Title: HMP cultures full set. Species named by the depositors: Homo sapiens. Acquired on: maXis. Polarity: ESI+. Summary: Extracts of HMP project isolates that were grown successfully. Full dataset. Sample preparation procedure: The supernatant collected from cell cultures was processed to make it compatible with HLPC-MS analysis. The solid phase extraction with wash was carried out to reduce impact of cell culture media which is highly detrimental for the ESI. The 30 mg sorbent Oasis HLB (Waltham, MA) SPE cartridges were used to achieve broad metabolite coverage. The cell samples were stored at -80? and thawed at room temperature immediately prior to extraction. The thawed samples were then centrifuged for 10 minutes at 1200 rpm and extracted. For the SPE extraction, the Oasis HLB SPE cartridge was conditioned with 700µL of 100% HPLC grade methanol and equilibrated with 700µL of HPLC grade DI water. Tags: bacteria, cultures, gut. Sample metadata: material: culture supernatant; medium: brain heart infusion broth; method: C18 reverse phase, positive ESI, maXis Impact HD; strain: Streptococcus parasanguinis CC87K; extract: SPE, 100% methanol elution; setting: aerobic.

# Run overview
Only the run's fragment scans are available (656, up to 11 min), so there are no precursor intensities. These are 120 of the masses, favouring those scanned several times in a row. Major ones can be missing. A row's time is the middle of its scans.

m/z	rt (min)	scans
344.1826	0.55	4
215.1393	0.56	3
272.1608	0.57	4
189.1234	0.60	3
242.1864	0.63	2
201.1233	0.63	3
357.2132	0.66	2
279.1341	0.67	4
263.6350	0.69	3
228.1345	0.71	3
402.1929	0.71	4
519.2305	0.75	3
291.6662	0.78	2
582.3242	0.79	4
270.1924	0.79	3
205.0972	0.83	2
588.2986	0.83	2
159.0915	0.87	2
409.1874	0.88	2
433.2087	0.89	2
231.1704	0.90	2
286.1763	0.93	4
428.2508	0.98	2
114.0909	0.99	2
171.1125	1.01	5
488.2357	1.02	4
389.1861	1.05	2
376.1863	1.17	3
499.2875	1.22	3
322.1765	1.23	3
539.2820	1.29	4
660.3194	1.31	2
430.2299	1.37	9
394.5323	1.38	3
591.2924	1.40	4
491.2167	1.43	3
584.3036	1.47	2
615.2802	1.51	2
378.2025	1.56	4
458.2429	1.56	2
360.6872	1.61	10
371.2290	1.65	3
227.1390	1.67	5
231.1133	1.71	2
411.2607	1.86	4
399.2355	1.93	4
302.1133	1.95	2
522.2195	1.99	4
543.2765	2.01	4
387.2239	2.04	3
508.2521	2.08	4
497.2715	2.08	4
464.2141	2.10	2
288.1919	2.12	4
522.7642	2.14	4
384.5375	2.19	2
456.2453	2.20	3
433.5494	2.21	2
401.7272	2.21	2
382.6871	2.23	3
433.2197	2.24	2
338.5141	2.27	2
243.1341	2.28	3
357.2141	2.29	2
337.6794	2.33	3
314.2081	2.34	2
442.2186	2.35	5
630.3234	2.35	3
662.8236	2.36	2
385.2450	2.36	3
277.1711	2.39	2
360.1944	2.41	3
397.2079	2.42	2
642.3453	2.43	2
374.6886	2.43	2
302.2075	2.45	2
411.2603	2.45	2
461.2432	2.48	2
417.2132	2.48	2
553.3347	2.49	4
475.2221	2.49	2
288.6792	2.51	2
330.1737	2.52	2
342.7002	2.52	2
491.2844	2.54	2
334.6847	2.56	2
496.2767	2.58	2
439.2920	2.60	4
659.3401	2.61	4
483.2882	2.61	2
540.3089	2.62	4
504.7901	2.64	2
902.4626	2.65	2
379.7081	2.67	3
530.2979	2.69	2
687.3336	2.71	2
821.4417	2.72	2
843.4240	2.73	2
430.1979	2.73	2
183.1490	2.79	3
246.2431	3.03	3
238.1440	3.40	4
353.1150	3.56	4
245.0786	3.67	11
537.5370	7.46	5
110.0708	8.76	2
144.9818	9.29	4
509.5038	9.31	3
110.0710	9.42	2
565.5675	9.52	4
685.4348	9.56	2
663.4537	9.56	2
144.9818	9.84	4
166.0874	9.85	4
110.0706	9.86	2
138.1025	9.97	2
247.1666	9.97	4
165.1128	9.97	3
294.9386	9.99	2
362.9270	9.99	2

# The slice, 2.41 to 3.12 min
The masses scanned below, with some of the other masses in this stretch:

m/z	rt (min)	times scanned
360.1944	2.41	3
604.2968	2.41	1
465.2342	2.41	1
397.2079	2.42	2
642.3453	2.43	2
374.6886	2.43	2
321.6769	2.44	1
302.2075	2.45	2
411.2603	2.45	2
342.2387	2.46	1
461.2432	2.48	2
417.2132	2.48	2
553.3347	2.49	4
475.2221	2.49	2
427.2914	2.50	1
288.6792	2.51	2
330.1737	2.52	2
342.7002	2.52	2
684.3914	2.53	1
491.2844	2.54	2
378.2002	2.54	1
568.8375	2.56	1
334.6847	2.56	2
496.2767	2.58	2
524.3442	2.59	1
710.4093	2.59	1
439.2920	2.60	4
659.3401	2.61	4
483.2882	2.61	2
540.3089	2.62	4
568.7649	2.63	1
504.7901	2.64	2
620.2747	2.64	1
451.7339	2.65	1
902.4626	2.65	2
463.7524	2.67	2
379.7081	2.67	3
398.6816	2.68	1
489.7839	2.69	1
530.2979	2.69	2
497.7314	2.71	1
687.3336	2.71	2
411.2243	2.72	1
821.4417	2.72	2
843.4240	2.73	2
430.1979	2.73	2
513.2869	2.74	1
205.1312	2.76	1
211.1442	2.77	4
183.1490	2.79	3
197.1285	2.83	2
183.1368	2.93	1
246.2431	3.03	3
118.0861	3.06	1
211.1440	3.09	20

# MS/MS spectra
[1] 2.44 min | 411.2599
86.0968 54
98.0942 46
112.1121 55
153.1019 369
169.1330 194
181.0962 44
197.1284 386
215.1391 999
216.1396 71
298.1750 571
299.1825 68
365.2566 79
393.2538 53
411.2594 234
C20H35N4O5+; most likely C20H34N4O5 as [M+H]+. No structure assigned.
Assigned peaks: 411.2594 C20H35N4O5+ (precursor); 298.1750 C14H24N3O4+ (C6H11NO lost); 215.1391 C10H19N2O3+ (C10H16N2O2 lost); 197.1284 C10H17N2O2+; 181.0962 C9H13N2O2+; 169.1330 C9H17N2O+; 153.1019 C8H13N2O+; 112.1121 C7H14N+; 86.0968 C5H12N+

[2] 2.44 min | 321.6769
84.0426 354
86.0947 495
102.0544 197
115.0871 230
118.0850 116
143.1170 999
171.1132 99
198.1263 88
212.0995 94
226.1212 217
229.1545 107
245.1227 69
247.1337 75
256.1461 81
Small ions: 118.0850 C5H12NO2+, 115.0871 C5H11N2O+, 102.0544 C4H8NO2+.

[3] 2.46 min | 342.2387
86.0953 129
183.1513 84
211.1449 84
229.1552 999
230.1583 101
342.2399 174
[M+H]+ of C17H31N3O4; a weak lead is diprotin A, CCC(C)C(N)C(=O)N1CCCC1C(=O)NC(C(=O)O)C(C)CC or something close to it. This scan alone may not settle the call.
Assigned peaks: 342.2399 C17H32N3O4+ (precursor); 229.1552 C11H21N2O3+ (C6H11NO lost); 211.1449 C11H19N2O2+ (C6H13NO2 lost); 86.0953 C5H12N+
Structure candidates for C17H31N3O4 [M+H]+, most likely first: diprotin A, CCC(C)C(N)C(=O)N1CCCC1C(=O)NC(C(=O)O)C(C)CC 0.14; none of these 0.86

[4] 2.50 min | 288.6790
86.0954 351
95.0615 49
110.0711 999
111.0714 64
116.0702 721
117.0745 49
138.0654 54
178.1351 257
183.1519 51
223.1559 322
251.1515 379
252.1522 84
Small ions: 86.0954 C5H12N+.

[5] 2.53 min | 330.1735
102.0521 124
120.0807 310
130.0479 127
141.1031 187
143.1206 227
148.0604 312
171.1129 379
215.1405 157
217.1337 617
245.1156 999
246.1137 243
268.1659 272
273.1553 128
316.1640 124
Small ions: 120.0807 C8H10N+.

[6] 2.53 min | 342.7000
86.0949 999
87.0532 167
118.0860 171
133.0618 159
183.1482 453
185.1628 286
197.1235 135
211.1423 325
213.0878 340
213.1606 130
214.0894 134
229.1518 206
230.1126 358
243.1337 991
Small ions: 118.0860 C5H12NO2+.

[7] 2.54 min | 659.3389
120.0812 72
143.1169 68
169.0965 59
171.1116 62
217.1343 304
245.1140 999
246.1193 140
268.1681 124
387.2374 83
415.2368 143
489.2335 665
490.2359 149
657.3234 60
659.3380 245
[M+H]+ of C32H46N6O9; probably CC(NC(=O)C(N)C(C)C)C(=O)N1CCCC1C(=O)NC(Cc1ccccc1)C(=O)N1CCCC1C(=O)NC(CCC(=O)O)C(=O)O or a near isomer.
Assigned peaks: 659.3380 C32H47N6O9+ (precursor); 268.1681 C18H22NO+; 217.1343 C13H17N2O+; 171.1116 C8H15N2O2+; 169.0965 C8H13N2O2+; 143.1169 C7H15N2O+; 120.0812 C8H10N+

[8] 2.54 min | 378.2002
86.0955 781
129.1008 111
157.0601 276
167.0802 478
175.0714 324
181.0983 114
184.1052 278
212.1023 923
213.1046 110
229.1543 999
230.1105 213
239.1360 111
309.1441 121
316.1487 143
Reads as magnesium adduct ion (MgC18H30N2O5+).

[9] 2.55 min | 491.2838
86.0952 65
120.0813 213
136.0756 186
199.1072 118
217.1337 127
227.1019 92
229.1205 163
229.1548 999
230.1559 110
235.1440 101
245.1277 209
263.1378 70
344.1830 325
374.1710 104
Best ion formula, uncertain: C25H39N4O6+.
Assigned peaks: 374.1710 C19H24N3O5+ (C6H15NO lost); 263.1378 C14H19N2O3+; 245.1277 C14H17N2O2+; 235.1440 C13H19N2O2+; 229.1548 C11H21N2O3+; 229.1205 C15H17O2+; 227.1019 C10H15N2O4+; 217.1337 C13H17N2O+; 199.1072 C9H15N2O3+; 136.0756 C8H10NO+; 120.0813 C8H10N+; 86.0952 C5H12N+

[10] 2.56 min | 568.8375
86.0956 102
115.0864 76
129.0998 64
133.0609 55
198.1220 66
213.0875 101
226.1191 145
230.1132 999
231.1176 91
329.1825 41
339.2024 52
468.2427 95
Small ions: 115.0864 C5H11N2O+, 86.0956 C5H12N+.

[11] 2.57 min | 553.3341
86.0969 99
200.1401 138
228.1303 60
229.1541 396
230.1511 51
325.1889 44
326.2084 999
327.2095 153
C26H45N6O7+; most likely C26H44N6O7 as [M+H]+. No structure assigned. Likely class: Polypeptides.
Assigned peaks: 229.1541 C11H21N2O3+; 228.1303 C5H18N5O5+; 86.0969 C5H12N+
Structure candidates for C26H44N6O7 [M+H]+, most likely first: CCC(C)C(NC(=O)C(N)CC(N)=O)C(=O)N1CCCC1C(=O)N1CCCC1C(=O)NC(CC(C)C)C(=O)O 0.47; none of these 0.53

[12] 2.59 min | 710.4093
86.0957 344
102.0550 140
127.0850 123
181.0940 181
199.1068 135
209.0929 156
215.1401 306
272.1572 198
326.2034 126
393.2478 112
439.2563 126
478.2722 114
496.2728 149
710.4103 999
[M+H]+ of C33H55N7O10; a weak lead is CC(C)CC(NC(=O)C(NC(=O)C1CCCN1C(=O)C(N)CCC(=O)O)C(C)C)C(=O)NCC(=O)N1CCCC1C(=O)NC(C(=O)O)C(C)C or something close to it. Likely class: Polypeptides. This scan alone may not settle the call.
Assigned peaks: 710.4103 C33H56N7O10+ (precursor); 326.2034 C11H28N5O6+; 272.1572 C7H22N5O6+; 215.1401 C13H17N3+•; 209.0929 C10H13N2O3+; 199.1068 C9H15N2O3+; 102.0550 C4H8NO2+; 86.0957 C5H12N+

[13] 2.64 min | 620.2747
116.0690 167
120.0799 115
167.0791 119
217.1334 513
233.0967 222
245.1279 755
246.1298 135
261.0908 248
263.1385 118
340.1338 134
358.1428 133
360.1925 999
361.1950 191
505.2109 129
C29H42N5O8S+; most likely C29H41N5O8S as [M+H]+. No structure assigned. Likely class: Polypeptides.
Assigned peaks: 505.2109 C24H33N4O6S+ (C5H9NO2 lost); 358.1428 C15H24N3O5S+; 263.1385 C14H19N2O3+; 245.1279 C14H17N2O2+; 233.0967 C17H13O+; 217.1334 C13H17N2O+; 120.0799 C8H10N+
Structure candidates for C29H41N5O8S [M+H]+, most likely first: CSCCC(NC(=O)C(N)CCC(=O)O)C(=O)N1CCCC1C(=O)NC(Cc1ccccc1)C(=O)N1CCCC1C(=O)O (in silico) 0.23; none of these 0.77

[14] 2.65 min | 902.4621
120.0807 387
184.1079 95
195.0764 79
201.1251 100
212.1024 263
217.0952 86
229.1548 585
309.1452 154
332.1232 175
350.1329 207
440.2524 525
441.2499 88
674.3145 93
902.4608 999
C42H64N9O13+; most likely C42H63N9O13 as [M+H]+. No structure assigned.
Assigned peaks: 902.4608 C42H64N9O13+ (precursor); 229.1548 C11H21N2O3+; 212.1024 C9H14N3O3+; 201.1251 C12H15N3+•; 195.0764 C9H11N2O3+; 184.1079 C8H14N3O2+; 120.0807 C8H10N+

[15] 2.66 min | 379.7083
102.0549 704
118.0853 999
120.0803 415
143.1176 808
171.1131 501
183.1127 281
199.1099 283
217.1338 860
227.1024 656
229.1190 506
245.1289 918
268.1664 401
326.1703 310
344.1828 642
Small ions: 120.0803 C8H10N+, 118.0853 C5H12NO2+, 102.0549 C4H8NO2+.

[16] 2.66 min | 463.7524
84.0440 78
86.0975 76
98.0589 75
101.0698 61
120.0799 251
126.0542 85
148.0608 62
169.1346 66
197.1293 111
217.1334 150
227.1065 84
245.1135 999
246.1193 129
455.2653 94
Small ions: 101.0698 C4H9N2O+, 84.0440 C4H6NO+.

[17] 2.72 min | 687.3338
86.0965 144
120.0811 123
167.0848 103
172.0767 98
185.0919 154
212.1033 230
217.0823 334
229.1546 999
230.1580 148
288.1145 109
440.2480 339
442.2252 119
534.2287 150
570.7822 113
Small ions: 120.0811 C8H10N+, 86.0965 C5H12N+.

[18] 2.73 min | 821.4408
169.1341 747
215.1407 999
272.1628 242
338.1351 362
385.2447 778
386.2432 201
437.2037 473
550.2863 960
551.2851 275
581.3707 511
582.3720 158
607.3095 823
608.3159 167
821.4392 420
C38H61N8O12+; most likely C38H60N8O12 as [M+H]+. No structure assigned.
Assigned peaks: 821.4392 C38H61N8O12+ (precursor); 386.2432 C22H32N3O3+; 169.1341 C9H17N2O+
Structure candidates for C38H60N8O12 [M+H]+, most likely first: CC(C)CC(NC(=O)C(NC(=O)C1CCCN1C(=O)C(CCC(=O)O)NC(=O)C1CCC(=O)N1)C(C)C)C(=O)NCC(=O)N1CCCC1C(=O)NC(C(=O)O)C(C)C (in silico) 0.20; none of these 0.80

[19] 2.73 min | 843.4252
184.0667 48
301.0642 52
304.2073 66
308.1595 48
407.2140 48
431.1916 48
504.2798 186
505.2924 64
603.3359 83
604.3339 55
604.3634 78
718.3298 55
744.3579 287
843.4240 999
Appears at about the same time as scan 18, and together they fit one molecule, C38H60N8O12, as [M+H]+ there and [M+Na]+ here. That would make the ion C38H60N8NaO12+.
Assigned peaks: 843.4240 C38H60N8NaO12+ (precursor); 744.3579 C35H50N7O11+

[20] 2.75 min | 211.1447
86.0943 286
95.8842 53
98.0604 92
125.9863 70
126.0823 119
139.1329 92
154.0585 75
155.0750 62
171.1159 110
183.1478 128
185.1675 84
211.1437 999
Best ion formula, uncertain: C11H19N2O2+.

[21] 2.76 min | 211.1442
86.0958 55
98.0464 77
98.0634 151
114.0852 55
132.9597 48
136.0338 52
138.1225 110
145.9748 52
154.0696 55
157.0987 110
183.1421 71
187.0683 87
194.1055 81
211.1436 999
Composition C11H19N2O2+; not identified further. This scan alone may not settle the call.

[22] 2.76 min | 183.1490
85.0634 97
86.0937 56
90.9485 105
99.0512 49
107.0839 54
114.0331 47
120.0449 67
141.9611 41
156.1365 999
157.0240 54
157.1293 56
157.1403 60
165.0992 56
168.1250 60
Composition C10H19N2O+; not identified further. This scan alone may not settle the call. Much of the strong signal is not assigned to this ion.

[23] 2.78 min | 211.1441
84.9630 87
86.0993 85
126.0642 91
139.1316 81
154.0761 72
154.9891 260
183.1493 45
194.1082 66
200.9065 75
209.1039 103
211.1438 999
Best ion formula, uncertain: C11H19N2O2+.

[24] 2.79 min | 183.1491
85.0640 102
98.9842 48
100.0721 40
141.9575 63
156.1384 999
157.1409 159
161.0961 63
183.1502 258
C10H19N2O+; most likely C10H18N2O as [M+H]+. No structure assigned. This scan alone may not settle the call.
Assigned peaks: 183.1502 C10H19N2O+ (precursor); 156.1384 C9H18NO+ (HCN lost); 85.0640 C5H9O+ (C5H10N2 lost)

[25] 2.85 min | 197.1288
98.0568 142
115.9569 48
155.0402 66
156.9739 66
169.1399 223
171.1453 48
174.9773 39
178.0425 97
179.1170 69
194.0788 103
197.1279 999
Best ion formula, uncertain: C10H17N2O2+. This scan alone may not settle the call.

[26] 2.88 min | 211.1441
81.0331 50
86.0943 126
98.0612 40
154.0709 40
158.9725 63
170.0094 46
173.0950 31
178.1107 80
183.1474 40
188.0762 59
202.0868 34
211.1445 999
C11H19N2O2+; most likely C11H18N2O2 as [M+H]+. No structure assigned.

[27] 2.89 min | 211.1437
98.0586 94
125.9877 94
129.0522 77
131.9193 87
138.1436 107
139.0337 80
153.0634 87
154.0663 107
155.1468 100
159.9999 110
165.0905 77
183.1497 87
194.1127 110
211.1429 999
Best ion formula, uncertain: C11H19N2O2+.

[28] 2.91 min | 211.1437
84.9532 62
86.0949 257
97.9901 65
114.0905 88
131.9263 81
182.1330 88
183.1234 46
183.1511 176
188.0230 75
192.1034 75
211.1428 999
C11H19N2O2+; most likely C11H18N2O2 as [M+H]+. No structure assigned.

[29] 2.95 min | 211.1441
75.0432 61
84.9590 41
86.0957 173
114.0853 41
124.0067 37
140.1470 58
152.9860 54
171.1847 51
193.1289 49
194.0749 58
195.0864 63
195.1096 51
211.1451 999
C11H19N2O2+; most likely C11H18N2O2 as [M+H]+. No structure assigned.

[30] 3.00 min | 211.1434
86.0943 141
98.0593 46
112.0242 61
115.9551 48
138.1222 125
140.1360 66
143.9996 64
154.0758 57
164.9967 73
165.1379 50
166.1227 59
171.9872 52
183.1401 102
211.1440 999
Best ion formula, uncertain: C11H19N2O2+.

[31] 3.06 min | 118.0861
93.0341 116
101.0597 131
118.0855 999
Composition C5H12NO2+; not identified further.
Assigned peaks: 118.0855 C5H12NO2+ (precursor); 101.0597 C5H9O2+ (NH3 lost)

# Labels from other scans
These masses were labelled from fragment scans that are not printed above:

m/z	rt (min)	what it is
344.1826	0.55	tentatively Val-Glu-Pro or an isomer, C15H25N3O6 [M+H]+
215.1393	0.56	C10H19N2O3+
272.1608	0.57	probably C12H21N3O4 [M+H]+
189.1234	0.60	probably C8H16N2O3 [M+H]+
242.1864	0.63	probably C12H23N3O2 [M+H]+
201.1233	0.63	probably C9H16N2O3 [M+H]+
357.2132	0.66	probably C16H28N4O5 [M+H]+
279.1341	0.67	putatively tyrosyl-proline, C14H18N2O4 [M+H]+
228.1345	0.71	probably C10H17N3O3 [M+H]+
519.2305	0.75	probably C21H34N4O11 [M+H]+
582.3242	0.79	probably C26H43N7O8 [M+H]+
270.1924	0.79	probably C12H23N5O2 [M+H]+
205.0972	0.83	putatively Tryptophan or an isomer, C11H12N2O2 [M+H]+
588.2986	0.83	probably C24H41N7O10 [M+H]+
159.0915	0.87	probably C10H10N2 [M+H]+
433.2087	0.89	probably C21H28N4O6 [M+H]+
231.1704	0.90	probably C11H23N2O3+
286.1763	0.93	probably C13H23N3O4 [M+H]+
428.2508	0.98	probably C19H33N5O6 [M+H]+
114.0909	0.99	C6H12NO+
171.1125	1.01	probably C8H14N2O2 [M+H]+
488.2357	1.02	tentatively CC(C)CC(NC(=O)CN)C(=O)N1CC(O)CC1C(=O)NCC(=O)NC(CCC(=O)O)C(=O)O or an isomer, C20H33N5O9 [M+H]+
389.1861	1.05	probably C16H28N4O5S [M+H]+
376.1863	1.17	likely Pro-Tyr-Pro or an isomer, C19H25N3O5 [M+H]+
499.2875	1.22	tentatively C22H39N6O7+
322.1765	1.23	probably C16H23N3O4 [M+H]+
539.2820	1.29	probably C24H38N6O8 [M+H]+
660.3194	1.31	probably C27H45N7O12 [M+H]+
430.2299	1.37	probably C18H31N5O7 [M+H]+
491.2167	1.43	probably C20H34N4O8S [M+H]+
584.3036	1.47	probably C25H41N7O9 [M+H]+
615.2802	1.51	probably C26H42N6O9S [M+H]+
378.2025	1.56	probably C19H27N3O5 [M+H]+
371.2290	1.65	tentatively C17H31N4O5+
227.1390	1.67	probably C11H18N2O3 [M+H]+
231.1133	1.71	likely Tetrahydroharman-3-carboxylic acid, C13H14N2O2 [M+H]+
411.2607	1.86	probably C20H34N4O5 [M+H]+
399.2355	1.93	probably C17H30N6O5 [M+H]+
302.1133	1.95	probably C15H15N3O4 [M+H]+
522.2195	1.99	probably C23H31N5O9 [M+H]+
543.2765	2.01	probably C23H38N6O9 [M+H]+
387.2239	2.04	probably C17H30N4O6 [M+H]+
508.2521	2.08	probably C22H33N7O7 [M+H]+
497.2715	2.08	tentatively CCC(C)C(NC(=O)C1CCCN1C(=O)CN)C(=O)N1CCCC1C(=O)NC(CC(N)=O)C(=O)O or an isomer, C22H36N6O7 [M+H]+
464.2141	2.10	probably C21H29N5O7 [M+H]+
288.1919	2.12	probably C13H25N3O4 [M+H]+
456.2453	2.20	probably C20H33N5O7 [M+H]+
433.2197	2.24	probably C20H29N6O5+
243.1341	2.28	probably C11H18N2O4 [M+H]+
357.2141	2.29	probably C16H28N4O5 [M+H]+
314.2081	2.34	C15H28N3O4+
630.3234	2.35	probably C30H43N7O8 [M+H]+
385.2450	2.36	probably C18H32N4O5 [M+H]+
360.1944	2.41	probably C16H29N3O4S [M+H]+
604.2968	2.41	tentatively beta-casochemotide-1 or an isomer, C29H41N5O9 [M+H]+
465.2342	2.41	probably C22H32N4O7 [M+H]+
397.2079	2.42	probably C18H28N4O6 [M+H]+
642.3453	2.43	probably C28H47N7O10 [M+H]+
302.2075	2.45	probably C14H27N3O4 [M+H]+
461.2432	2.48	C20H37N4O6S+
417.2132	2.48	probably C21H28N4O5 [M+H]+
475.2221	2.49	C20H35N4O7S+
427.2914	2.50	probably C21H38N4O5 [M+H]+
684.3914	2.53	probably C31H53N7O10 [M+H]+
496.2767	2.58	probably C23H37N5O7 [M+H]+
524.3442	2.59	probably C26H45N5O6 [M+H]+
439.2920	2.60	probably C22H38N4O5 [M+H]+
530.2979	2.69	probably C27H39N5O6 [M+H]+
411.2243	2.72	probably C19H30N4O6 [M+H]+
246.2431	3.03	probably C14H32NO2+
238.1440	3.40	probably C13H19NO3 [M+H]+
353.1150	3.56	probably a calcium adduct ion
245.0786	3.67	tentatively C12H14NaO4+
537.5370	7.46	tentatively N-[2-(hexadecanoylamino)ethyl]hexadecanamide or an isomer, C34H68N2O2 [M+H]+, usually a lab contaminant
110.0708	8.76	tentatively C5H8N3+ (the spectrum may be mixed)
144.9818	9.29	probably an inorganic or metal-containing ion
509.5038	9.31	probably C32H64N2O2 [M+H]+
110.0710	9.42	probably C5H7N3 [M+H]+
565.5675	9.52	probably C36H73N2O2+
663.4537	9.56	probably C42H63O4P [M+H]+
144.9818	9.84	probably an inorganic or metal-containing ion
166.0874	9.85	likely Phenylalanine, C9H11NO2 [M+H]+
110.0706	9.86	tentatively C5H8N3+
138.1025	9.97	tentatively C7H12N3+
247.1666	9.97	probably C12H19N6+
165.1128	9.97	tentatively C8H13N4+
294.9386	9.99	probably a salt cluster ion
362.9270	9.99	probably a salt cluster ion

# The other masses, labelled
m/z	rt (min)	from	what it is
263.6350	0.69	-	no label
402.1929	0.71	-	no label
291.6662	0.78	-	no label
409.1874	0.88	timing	probably [2M+H]+ of the molecule that gives 205.0972 (putatively Tryptophan or an isomer)
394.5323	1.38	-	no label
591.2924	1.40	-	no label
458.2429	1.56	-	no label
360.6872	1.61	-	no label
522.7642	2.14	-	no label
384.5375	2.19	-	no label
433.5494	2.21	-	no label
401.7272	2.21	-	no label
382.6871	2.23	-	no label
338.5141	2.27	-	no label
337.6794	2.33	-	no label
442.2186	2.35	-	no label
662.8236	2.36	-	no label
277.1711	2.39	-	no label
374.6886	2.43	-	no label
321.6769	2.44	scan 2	no label
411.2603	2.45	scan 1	probably C20H34N4O5 [M+H]+
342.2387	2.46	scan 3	tentatively diprotin A or an isomer, C17H31N3O4 [M+H]+
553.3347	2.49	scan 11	probably C26H44N6O7 [M+H]+
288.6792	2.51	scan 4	no label
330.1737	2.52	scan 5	no label
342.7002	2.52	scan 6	no label
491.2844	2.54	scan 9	tentatively C25H39N4O6+
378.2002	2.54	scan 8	probably a magnesium adduct ion
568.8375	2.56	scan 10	no label
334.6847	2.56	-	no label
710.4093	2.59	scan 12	tentatively CC(C)CC(NC(=O)C(NC(=O)C1CCCN1C(=O)C(N)CCC(=O)O)C(C)C)C(=O)NCC(=O)N1CCCC1C(=O)NC(C(=O)O)C(C)C or an isomer, C33H55N7O10 [M+H]+
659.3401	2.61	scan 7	likely CC(NC(=O)C(N)C(C)C)C(=O)N1CCCC1C(=O)NC(Cc1ccccc1)C(=O)N1CCCC1C(=O)NC(CCC(=O)O)C(=O)O or an isomer, C32H46N6O9 [M+H]+
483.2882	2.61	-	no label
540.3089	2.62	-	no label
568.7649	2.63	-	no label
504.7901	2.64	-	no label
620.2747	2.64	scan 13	probably C29H41N5O8S [M+H]+
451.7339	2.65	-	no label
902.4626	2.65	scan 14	probably C42H63N9O13 [M+H]+
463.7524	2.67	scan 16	no label
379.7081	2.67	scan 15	no label
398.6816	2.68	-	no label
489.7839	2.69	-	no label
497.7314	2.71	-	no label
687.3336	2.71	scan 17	no label
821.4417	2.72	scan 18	probably C38H60N8O12 [M+H]+
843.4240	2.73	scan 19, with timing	probably [M+Na]+ of the molecule that gives 821.4417 (C38H60N8O12)
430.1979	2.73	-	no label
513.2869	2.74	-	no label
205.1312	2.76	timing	probably [M+Na]+ of the molecule that gives 183.1490 (C10H18N2O)
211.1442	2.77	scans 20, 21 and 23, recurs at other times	tentatively C11H19N2O2+ (perhaps background, or a peak's tail)
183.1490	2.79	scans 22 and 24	probably C10H18N2O [M+H]+
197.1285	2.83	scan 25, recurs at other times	tentatively C10H17N2O2+ (perhaps background, or a peak's tail)
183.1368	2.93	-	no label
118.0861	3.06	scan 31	C5H12NO2+
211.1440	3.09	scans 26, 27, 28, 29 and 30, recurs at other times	probably C11H18N2O2 [M+H]+ (perhaps background, or a peak's tail)
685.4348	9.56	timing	probably [M+Na]+ of the molecule that gives 663.4537 (C42H63O4P)

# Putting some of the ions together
- At 0.83 min, 2 masses probably come from one molecule, putatively Tryptophan or an isomer (C11H12N2O2): 205.0972 [M+H]+ and 409.1874 [2M+H]+.
- At 2.72 min, 2 masses probably come from one molecule, C38H60N8O12: 821.4417 [M+H]+ and 843.4240 [M+Na]+.
- At 2.79 min, 2 masses probably come from one molecule, C10H18N2O: 183.1490 [M+H]+ and 205.1312 [M+Na]+.
- At 9.56 min, 2 masses probably come from one molecule, C42H63O4P: 663.4537 [M+H]+ and 685.4348 [M+Na]+.